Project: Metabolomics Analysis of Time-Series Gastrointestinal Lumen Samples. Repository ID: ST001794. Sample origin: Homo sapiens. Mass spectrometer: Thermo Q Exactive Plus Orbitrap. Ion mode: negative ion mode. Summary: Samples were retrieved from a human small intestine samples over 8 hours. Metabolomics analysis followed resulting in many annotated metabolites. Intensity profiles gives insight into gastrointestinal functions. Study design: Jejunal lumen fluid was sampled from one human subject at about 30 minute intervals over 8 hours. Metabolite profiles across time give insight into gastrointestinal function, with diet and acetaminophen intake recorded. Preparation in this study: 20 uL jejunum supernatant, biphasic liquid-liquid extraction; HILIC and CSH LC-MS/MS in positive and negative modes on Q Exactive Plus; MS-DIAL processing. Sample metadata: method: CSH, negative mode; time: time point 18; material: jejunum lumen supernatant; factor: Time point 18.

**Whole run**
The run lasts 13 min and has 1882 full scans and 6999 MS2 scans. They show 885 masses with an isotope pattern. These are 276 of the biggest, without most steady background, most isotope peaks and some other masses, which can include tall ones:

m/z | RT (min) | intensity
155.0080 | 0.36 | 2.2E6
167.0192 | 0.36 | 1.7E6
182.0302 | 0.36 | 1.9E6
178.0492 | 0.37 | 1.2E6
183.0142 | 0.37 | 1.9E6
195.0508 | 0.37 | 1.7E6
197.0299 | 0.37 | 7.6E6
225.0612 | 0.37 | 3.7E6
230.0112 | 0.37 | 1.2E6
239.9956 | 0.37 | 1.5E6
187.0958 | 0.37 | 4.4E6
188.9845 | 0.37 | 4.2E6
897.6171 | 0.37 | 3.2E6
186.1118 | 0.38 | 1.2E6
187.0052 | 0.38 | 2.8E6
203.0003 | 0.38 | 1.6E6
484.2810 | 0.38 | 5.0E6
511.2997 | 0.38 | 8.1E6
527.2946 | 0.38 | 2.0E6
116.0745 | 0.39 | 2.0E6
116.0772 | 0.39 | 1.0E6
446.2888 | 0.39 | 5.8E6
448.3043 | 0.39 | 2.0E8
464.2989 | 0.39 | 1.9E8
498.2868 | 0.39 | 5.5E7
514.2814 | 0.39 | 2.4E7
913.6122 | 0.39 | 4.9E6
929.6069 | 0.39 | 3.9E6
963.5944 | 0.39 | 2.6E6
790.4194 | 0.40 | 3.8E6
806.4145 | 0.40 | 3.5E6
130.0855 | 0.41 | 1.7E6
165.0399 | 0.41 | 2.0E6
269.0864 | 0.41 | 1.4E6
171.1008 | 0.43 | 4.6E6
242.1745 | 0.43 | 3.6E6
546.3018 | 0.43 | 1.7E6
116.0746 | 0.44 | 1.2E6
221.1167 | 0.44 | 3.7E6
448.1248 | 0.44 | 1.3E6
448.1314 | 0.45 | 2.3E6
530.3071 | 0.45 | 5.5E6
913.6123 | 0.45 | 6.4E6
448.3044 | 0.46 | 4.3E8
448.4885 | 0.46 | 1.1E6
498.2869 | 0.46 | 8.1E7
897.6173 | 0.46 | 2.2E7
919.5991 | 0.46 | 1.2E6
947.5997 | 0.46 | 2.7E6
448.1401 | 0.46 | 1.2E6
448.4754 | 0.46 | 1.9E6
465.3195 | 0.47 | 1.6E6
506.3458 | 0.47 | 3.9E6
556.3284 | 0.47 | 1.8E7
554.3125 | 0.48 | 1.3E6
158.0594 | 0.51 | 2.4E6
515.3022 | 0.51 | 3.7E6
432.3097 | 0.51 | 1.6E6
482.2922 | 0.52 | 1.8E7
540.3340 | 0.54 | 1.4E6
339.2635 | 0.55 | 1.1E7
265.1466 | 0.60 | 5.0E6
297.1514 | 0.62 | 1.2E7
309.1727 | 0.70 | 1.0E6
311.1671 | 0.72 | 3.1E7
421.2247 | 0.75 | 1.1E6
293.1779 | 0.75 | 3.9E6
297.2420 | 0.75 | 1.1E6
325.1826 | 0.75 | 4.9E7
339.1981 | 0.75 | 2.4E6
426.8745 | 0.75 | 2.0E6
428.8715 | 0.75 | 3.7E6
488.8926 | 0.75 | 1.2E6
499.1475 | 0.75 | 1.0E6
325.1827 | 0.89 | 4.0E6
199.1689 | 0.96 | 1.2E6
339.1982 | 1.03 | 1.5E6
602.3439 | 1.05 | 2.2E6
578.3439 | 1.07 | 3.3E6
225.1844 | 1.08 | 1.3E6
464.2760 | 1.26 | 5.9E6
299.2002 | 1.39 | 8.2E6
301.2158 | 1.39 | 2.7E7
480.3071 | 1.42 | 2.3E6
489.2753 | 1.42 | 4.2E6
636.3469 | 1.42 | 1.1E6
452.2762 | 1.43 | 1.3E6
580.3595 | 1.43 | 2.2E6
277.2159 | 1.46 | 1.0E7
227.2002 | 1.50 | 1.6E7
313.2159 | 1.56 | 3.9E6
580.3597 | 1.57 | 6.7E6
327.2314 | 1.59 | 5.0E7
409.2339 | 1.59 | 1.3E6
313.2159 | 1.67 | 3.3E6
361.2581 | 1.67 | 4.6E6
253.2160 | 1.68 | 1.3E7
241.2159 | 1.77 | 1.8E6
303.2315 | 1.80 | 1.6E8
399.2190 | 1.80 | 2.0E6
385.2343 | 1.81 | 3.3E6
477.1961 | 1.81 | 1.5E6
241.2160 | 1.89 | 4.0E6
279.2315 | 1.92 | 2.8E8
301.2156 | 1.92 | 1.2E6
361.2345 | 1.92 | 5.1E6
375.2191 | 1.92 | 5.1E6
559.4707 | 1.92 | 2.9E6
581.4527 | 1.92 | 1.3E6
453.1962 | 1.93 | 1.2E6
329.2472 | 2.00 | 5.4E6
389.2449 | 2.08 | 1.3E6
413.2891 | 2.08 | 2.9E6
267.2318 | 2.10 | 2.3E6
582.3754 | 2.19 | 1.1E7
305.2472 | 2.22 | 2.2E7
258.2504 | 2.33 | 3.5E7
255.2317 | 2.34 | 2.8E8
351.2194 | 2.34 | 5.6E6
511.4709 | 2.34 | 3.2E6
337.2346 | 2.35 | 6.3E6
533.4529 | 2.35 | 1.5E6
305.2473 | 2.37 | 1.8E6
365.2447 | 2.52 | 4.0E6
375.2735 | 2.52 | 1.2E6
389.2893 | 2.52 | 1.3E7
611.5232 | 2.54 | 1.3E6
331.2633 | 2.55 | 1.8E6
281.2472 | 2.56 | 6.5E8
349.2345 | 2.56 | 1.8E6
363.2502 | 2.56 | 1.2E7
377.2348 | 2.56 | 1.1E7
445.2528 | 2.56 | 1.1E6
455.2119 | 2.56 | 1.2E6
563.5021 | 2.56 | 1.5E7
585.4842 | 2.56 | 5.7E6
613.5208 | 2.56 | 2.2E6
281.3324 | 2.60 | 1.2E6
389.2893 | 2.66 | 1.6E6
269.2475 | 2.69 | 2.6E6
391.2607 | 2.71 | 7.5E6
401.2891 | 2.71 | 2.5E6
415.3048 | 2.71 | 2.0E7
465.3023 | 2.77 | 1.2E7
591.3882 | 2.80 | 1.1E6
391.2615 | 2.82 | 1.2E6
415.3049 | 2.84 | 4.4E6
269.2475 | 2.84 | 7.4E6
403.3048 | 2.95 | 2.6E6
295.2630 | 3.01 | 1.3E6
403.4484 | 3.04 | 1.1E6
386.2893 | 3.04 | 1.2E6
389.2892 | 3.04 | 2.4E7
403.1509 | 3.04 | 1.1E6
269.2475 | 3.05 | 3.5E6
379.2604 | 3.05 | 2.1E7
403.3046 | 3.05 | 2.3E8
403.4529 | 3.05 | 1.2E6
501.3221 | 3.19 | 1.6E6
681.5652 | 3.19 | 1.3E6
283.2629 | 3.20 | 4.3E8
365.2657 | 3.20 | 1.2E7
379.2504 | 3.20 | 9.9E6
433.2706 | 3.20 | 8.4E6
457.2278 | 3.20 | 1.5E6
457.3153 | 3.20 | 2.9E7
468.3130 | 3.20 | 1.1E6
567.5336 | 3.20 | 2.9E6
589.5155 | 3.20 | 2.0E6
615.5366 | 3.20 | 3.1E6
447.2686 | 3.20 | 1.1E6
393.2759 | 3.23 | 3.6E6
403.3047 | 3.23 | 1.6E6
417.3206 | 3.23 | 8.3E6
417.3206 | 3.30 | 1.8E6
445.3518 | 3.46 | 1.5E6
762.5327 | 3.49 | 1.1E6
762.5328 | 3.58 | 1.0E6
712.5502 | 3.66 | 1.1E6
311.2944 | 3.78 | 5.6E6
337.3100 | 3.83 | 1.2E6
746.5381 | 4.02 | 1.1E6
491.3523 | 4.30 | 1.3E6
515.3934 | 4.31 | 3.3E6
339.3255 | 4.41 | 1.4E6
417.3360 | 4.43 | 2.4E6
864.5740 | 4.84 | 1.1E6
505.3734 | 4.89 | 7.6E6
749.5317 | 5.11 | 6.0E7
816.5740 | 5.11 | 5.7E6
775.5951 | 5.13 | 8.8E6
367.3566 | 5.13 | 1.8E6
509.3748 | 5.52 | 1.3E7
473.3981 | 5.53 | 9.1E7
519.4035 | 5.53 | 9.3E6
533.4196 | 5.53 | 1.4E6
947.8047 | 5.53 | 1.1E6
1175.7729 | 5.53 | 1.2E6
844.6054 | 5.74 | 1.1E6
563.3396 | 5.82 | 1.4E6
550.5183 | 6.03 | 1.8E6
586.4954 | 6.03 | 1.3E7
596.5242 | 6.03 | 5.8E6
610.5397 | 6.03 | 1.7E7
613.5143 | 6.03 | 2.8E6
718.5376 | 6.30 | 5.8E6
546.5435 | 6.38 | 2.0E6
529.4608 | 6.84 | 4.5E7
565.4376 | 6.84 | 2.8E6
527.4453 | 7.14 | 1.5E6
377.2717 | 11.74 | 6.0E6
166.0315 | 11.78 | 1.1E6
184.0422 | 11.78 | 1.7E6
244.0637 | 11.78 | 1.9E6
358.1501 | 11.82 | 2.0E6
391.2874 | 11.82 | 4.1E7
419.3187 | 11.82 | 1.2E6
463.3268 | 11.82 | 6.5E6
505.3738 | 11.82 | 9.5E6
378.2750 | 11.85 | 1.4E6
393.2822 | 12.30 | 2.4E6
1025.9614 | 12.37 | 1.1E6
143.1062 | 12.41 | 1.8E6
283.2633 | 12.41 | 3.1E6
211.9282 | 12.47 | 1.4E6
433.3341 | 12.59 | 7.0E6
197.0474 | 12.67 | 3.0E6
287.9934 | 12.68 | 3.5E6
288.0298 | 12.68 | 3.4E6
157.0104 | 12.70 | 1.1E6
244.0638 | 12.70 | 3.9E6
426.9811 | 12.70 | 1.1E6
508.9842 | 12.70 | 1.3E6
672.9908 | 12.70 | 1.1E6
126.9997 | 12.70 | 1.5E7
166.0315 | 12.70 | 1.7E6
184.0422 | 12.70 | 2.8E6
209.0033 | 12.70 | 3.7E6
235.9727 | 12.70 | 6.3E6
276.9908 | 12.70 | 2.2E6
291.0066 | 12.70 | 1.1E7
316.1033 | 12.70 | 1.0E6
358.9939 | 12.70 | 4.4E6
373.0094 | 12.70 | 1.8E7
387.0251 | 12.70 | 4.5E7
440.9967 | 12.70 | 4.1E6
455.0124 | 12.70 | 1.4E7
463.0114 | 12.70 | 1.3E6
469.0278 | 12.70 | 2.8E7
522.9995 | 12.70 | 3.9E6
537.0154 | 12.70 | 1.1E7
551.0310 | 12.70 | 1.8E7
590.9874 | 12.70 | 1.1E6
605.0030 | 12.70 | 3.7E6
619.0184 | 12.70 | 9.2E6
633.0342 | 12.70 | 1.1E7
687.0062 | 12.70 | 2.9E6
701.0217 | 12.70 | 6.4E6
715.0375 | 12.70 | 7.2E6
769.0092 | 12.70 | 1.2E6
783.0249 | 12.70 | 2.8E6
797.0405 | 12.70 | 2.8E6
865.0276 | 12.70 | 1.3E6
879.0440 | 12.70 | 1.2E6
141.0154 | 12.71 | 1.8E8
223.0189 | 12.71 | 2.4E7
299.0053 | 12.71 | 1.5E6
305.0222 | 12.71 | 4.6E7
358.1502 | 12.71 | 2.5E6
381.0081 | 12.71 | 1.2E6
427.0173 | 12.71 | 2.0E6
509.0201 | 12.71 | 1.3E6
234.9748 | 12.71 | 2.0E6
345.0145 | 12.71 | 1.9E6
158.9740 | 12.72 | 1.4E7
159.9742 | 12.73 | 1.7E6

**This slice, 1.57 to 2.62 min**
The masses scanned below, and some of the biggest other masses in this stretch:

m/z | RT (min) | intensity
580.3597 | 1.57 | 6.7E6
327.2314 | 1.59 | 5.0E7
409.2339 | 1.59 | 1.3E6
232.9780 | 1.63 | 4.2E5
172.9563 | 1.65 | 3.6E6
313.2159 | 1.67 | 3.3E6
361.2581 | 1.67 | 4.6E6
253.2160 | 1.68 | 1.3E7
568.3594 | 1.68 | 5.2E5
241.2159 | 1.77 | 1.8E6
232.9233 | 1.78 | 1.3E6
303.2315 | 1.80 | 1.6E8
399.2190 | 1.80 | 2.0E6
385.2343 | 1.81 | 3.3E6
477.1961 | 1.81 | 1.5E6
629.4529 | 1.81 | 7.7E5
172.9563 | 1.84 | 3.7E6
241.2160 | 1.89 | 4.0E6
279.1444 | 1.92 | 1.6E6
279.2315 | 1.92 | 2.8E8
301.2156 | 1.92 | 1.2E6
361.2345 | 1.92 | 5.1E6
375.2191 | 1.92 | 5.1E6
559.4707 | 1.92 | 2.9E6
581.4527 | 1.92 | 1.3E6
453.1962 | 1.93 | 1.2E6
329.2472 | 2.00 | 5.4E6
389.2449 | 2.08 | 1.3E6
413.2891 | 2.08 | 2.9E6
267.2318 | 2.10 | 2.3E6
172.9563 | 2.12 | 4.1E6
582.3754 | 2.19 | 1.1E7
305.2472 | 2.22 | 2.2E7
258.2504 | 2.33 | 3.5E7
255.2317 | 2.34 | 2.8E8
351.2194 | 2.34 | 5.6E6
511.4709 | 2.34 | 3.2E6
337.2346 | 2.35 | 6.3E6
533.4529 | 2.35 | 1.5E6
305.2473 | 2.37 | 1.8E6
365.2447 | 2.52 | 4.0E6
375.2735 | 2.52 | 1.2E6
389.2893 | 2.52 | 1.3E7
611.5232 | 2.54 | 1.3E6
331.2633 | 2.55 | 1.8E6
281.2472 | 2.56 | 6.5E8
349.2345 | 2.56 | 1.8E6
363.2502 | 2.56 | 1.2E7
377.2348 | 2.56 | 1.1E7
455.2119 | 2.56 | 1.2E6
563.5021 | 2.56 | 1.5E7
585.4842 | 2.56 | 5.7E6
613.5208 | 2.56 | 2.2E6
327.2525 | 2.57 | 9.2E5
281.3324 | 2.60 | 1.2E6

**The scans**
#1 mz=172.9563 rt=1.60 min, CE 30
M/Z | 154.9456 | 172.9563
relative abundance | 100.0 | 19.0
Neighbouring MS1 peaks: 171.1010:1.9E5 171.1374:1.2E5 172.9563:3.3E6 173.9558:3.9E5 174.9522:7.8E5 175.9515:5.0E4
Tentative composition C7H3Cl2O-. Possibly formed in the source.

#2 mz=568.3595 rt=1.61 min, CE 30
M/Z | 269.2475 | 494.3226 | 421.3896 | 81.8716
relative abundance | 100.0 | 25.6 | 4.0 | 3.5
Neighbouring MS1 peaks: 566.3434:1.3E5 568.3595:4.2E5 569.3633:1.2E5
Composition C27H55NO9P-; not identified further.
Fragment ions:
m/z 269.2475 C17H33O2-
m/z 494.3226 C24H49NO7P-

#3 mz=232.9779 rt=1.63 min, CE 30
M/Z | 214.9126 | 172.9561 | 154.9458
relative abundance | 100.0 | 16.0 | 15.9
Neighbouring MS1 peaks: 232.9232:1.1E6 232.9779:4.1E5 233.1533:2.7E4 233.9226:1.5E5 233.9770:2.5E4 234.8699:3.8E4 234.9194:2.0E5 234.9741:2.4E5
Reads as inorganic or metal-containing ion. The spectrum may be mixed.

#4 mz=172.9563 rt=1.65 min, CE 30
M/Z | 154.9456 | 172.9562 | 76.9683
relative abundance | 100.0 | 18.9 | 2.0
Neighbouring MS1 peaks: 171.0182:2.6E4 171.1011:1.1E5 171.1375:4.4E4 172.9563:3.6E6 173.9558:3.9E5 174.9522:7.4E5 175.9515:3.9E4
Composition C7H3Cl2O-; not identified further. Possibly formed in the source.

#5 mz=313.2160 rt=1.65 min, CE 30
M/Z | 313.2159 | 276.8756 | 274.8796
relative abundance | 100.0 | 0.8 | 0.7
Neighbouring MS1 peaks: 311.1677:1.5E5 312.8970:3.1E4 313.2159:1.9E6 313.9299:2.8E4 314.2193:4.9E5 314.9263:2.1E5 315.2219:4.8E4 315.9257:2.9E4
Tentative composition C21H29O2-. This scan alone may not settle the call.

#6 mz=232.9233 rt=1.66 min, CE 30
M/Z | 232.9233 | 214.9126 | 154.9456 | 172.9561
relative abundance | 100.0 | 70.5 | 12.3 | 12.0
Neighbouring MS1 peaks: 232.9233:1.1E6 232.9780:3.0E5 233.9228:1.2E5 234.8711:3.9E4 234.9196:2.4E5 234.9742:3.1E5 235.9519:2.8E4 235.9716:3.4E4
Reads as inorganic or metal-containing ion.

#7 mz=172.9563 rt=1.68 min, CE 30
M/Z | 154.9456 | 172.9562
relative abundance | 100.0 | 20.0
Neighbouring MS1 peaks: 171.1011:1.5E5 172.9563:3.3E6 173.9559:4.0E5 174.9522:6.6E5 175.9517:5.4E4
Composition C7H3Cl2O-; not identified further. Possibly formed in the source.

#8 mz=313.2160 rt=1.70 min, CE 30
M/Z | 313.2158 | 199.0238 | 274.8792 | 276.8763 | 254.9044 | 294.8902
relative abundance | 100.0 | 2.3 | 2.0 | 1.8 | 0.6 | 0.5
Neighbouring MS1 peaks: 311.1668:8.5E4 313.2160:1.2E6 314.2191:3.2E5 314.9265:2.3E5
Tentative composition C21H29O2-. This scan alone may not settle the call.

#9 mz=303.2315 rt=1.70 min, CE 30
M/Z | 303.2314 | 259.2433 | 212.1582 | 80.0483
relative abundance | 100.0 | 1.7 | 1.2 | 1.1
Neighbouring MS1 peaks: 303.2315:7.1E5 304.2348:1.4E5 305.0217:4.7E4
Composition C20H31O2-; not identified further. This scan alone may not settle the call.

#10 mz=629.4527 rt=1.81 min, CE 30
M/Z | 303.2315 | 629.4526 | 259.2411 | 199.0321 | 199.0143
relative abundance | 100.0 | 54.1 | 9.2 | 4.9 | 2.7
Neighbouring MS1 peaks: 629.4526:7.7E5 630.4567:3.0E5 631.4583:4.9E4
Elutes with scan 9, and the two masses fit one molecule, C20H32O2, as [M-H]- there and [2M+Na-2H]- here. That would make the ion C40H62NaO4-.
Fragment ions:
m/z 259.2411 C19H31-
m/z 303.2315 C20H31O2-
m/z 629.4526 C40H62NaO4- precursor

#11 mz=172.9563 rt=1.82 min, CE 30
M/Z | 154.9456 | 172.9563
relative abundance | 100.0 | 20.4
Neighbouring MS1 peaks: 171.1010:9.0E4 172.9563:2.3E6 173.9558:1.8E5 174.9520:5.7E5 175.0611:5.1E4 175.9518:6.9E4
Composition C7H3Cl2O-; not identified further. Possibly formed in the source.

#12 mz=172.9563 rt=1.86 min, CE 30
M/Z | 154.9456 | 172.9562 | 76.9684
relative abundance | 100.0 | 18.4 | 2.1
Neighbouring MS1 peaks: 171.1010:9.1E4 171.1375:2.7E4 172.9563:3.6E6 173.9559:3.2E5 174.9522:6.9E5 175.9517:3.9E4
Composition C7H3Cl2O-; not identified further. Possibly formed in the source.

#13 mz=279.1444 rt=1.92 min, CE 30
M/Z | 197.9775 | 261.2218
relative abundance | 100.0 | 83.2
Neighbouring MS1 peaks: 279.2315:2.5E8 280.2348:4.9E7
Tentative composition C12H23O7-. This ion alone may not settle the call. The spectrum may be mixed.

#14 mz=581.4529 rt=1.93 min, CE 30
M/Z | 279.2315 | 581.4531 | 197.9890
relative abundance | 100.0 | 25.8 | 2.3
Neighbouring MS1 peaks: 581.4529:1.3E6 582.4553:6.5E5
Composition C36H62NaO4-; not identified further. This ion alone may not settle the call.
Fragment ions:
m/z 279.2315 C18H31O2-
m/z 581.4531 C36H62NaO4- precursor

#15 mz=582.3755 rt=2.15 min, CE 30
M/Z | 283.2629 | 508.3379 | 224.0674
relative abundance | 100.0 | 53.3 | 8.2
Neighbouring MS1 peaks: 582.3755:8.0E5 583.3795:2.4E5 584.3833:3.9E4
C26H54NO7P, seen as [M+CH3COO]-: LPC 18:0. (lysophosphatidylcholine).
Fragment ions:
m/z 224.0674 C7H15NO5P-
m/z 283.2629 C18H35O2-
m/z 508.3379 C25H51NO7P-

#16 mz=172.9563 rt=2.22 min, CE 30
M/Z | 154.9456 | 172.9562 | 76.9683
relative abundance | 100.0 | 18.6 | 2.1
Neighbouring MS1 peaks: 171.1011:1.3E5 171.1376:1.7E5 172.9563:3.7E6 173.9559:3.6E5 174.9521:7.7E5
Composition C7H3Cl2O-; not identified further. Possibly formed in the source.

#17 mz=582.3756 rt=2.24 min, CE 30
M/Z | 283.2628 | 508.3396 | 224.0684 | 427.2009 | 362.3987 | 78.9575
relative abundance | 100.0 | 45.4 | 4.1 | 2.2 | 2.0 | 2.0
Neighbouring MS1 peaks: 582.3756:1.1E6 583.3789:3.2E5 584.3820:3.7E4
Composition C28H57NO9P-; not identified further. Class: Glycerophospholipids.
Fragment ions:
m/z 224.0684 C7H15NO5P-
m/z 283.2628 C18H35O2-
m/z 508.3396 C25H51NO7P-

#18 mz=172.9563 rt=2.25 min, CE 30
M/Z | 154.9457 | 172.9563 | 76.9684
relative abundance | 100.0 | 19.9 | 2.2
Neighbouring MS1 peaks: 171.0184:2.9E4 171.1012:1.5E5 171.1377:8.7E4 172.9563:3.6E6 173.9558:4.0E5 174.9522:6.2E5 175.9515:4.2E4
Composition C7H3Cl2O-; not identified further. Possibly formed in the source.

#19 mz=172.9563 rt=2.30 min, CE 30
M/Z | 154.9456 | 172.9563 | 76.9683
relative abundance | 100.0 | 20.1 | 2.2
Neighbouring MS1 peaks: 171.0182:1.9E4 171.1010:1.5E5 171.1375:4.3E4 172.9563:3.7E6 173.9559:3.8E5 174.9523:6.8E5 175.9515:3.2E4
Composition C7H3Cl2O-; not identified further. Possibly formed in the source.

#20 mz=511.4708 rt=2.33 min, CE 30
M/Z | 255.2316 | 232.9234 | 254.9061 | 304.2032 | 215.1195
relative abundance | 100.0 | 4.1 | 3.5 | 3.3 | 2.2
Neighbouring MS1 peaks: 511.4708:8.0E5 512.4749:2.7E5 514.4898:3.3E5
Composition C32H63O4-; not identified further.
Fragment ions:
m/z 255.2316 C16H31O2-

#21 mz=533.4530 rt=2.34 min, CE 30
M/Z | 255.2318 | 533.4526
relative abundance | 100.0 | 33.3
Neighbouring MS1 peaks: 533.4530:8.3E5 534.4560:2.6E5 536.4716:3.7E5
Composition C32H62NaO4-; not identified further. This ion alone may not settle the call.
Fragment ions:
m/z 255.2318 C16H31O2-
m/z 533.4526 C32H62NaO4- precursor

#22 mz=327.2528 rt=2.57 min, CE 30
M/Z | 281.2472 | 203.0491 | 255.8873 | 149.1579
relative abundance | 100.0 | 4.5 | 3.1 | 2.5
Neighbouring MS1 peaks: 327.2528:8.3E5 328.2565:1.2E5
Composition C19H35O4-; not identified further.
Fragment ions:
m/z 281.2472 C18H33O2-

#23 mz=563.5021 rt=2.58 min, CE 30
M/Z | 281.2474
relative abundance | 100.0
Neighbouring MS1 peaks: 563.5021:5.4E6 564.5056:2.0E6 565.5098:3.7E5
Elutes with scan 22, and the two masses fit one molecule, C18H34O2, as [M+HCOO]- there and [2M-H]- here. So this ion is probably C36H67O4-.
Fragment ions:
m/z 281.2474 C18H33O2-

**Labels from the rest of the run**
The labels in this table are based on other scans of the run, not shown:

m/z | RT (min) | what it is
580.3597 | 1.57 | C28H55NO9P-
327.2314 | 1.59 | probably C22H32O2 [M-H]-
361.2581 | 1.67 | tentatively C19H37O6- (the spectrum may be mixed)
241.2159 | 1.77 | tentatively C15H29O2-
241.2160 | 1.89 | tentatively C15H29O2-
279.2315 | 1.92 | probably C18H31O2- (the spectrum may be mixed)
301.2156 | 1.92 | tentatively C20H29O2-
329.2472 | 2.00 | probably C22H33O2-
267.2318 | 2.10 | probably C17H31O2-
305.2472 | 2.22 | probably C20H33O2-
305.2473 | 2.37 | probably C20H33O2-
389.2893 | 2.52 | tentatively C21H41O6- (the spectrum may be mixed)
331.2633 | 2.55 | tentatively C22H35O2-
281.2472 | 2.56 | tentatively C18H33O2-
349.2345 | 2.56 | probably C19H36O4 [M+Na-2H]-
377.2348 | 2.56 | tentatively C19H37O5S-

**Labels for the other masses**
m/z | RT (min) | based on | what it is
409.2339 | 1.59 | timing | probably [M-H+CH3COONa]- of the molecule that gives 327.2314 (C22H32O2)
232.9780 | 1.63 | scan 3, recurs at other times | probably an inorganic or metal-containing ion (perhaps background, or a peak's tail)
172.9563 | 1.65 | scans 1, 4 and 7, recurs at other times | tentatively C7H3Cl2O- (perhaps background, or a peak's tail)
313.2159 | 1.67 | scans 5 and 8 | tentatively C21H29O2-
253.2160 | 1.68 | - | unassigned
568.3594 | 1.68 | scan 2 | C27H55NO9P-
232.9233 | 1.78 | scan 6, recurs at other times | probably an inorganic or metal-containing ion (perhaps background, or a peak's tail)
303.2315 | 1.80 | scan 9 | probably C20H31O2-, which with 385.2343 and 629.4529 fits [M-H]- of C20H32O2
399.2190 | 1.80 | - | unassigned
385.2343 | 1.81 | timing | probably [M-H+CH3COONa]- of the molecule that gives 303.2315 (C20H32O2)
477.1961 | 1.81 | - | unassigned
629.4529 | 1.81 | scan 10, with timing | probably [2M+Na-2H]- of the molecule that gives 303.2315 (C20H32O2)
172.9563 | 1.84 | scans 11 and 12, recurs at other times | probably C7H3Cl2O- (perhaps background, or a peak's tail)
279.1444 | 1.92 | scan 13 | tentatively C12H23O7- (the spectrum may be mixed)
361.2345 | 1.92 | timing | probably [M-H+CH3COONa]- of the molecule that gives 279.2315 (C18H32O2)
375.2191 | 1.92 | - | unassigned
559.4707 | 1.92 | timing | probably [2M-H]- of the molecule that gives 279.2315 (C18H32O2)
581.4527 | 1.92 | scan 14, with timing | probably [2M+Na-2H]- of the molecule that gives 279.2315 (C18H32O2)
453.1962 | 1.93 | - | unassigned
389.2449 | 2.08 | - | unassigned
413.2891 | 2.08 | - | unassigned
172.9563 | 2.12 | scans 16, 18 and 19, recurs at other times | probably C7H3Cl2O- (perhaps background, or a peak's tail)
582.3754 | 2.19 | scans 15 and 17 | putatively LPC 18:0, C26H54NO7P [M+CH3COO]-
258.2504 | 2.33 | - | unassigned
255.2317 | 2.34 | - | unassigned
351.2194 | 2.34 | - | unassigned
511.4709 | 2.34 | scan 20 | C32H63O4-
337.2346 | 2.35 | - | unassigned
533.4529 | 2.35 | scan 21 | probably C32H62NaO4-
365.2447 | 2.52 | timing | probably [M+Cl]- of the molecule that gives 389.2893 (tentatively C19H38O4)
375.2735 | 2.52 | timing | probably [M+HCOO]- of the molecule that gives 389.2893 (tentatively C19H38O4)
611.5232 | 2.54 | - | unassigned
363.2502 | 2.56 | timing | probably [M-H+CH3COONa]- of the molecule that gives 281.2472 (tentatively C18H34O2)
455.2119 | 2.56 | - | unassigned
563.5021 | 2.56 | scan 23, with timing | probably [2M-H]- of the molecule that gives 281.2472 (tentatively C18H34O2)
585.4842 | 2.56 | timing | probably [2M+Na-2H]- of the molecule that gives 281.2472 (tentatively C18H34O2)
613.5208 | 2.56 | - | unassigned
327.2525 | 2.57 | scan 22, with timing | probably [M-H]- of the molecule that gives 349.2345 (C19H36O4)
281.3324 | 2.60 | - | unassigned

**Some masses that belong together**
- At 1.59 min, 2 masses probably come from one molecule, C22H32O2: 327.2314 [M-H]- and 409.2339 [M-H+CH3COONa]-.
- At 1.80 min, 3 masses probably come from one molecule, C20H32O2: 303.2315 [M-H]-, 385.2343 [M-H+CH3COONa]- and 629.4529 [2M+Na-2H]-.
- At 1.92 min, 4 masses probably come from one molecule, C18H32O2: 279.2315 [M-H]-, 361.2345 [M-H+CH3COONa]-, 559.4707 [2M-H]- and 581.4527 [2M+Na-2H]-.
- At 2.52 min, 3 masses probably come from one molecule, C19H38O4: 389.2893 [M+CH3COO]-, 375.2735 [M+HCOO]- and 365.2447 [M+Cl]-.
- At 2.56 min, 2 masses probably come from one molecule, C19H36O4: 349.2345 [M+Na-2H]- and 327.2525 [M-H]-.
- At 2.56 min, 4 masses probably come from one molecule, C18H34O2: 281.2472 [M-H]-, 363.2502 [M-H+CH3COONa]-, 563.5021 [2M-H]- and 585.4842 [2M+Na-2H]-.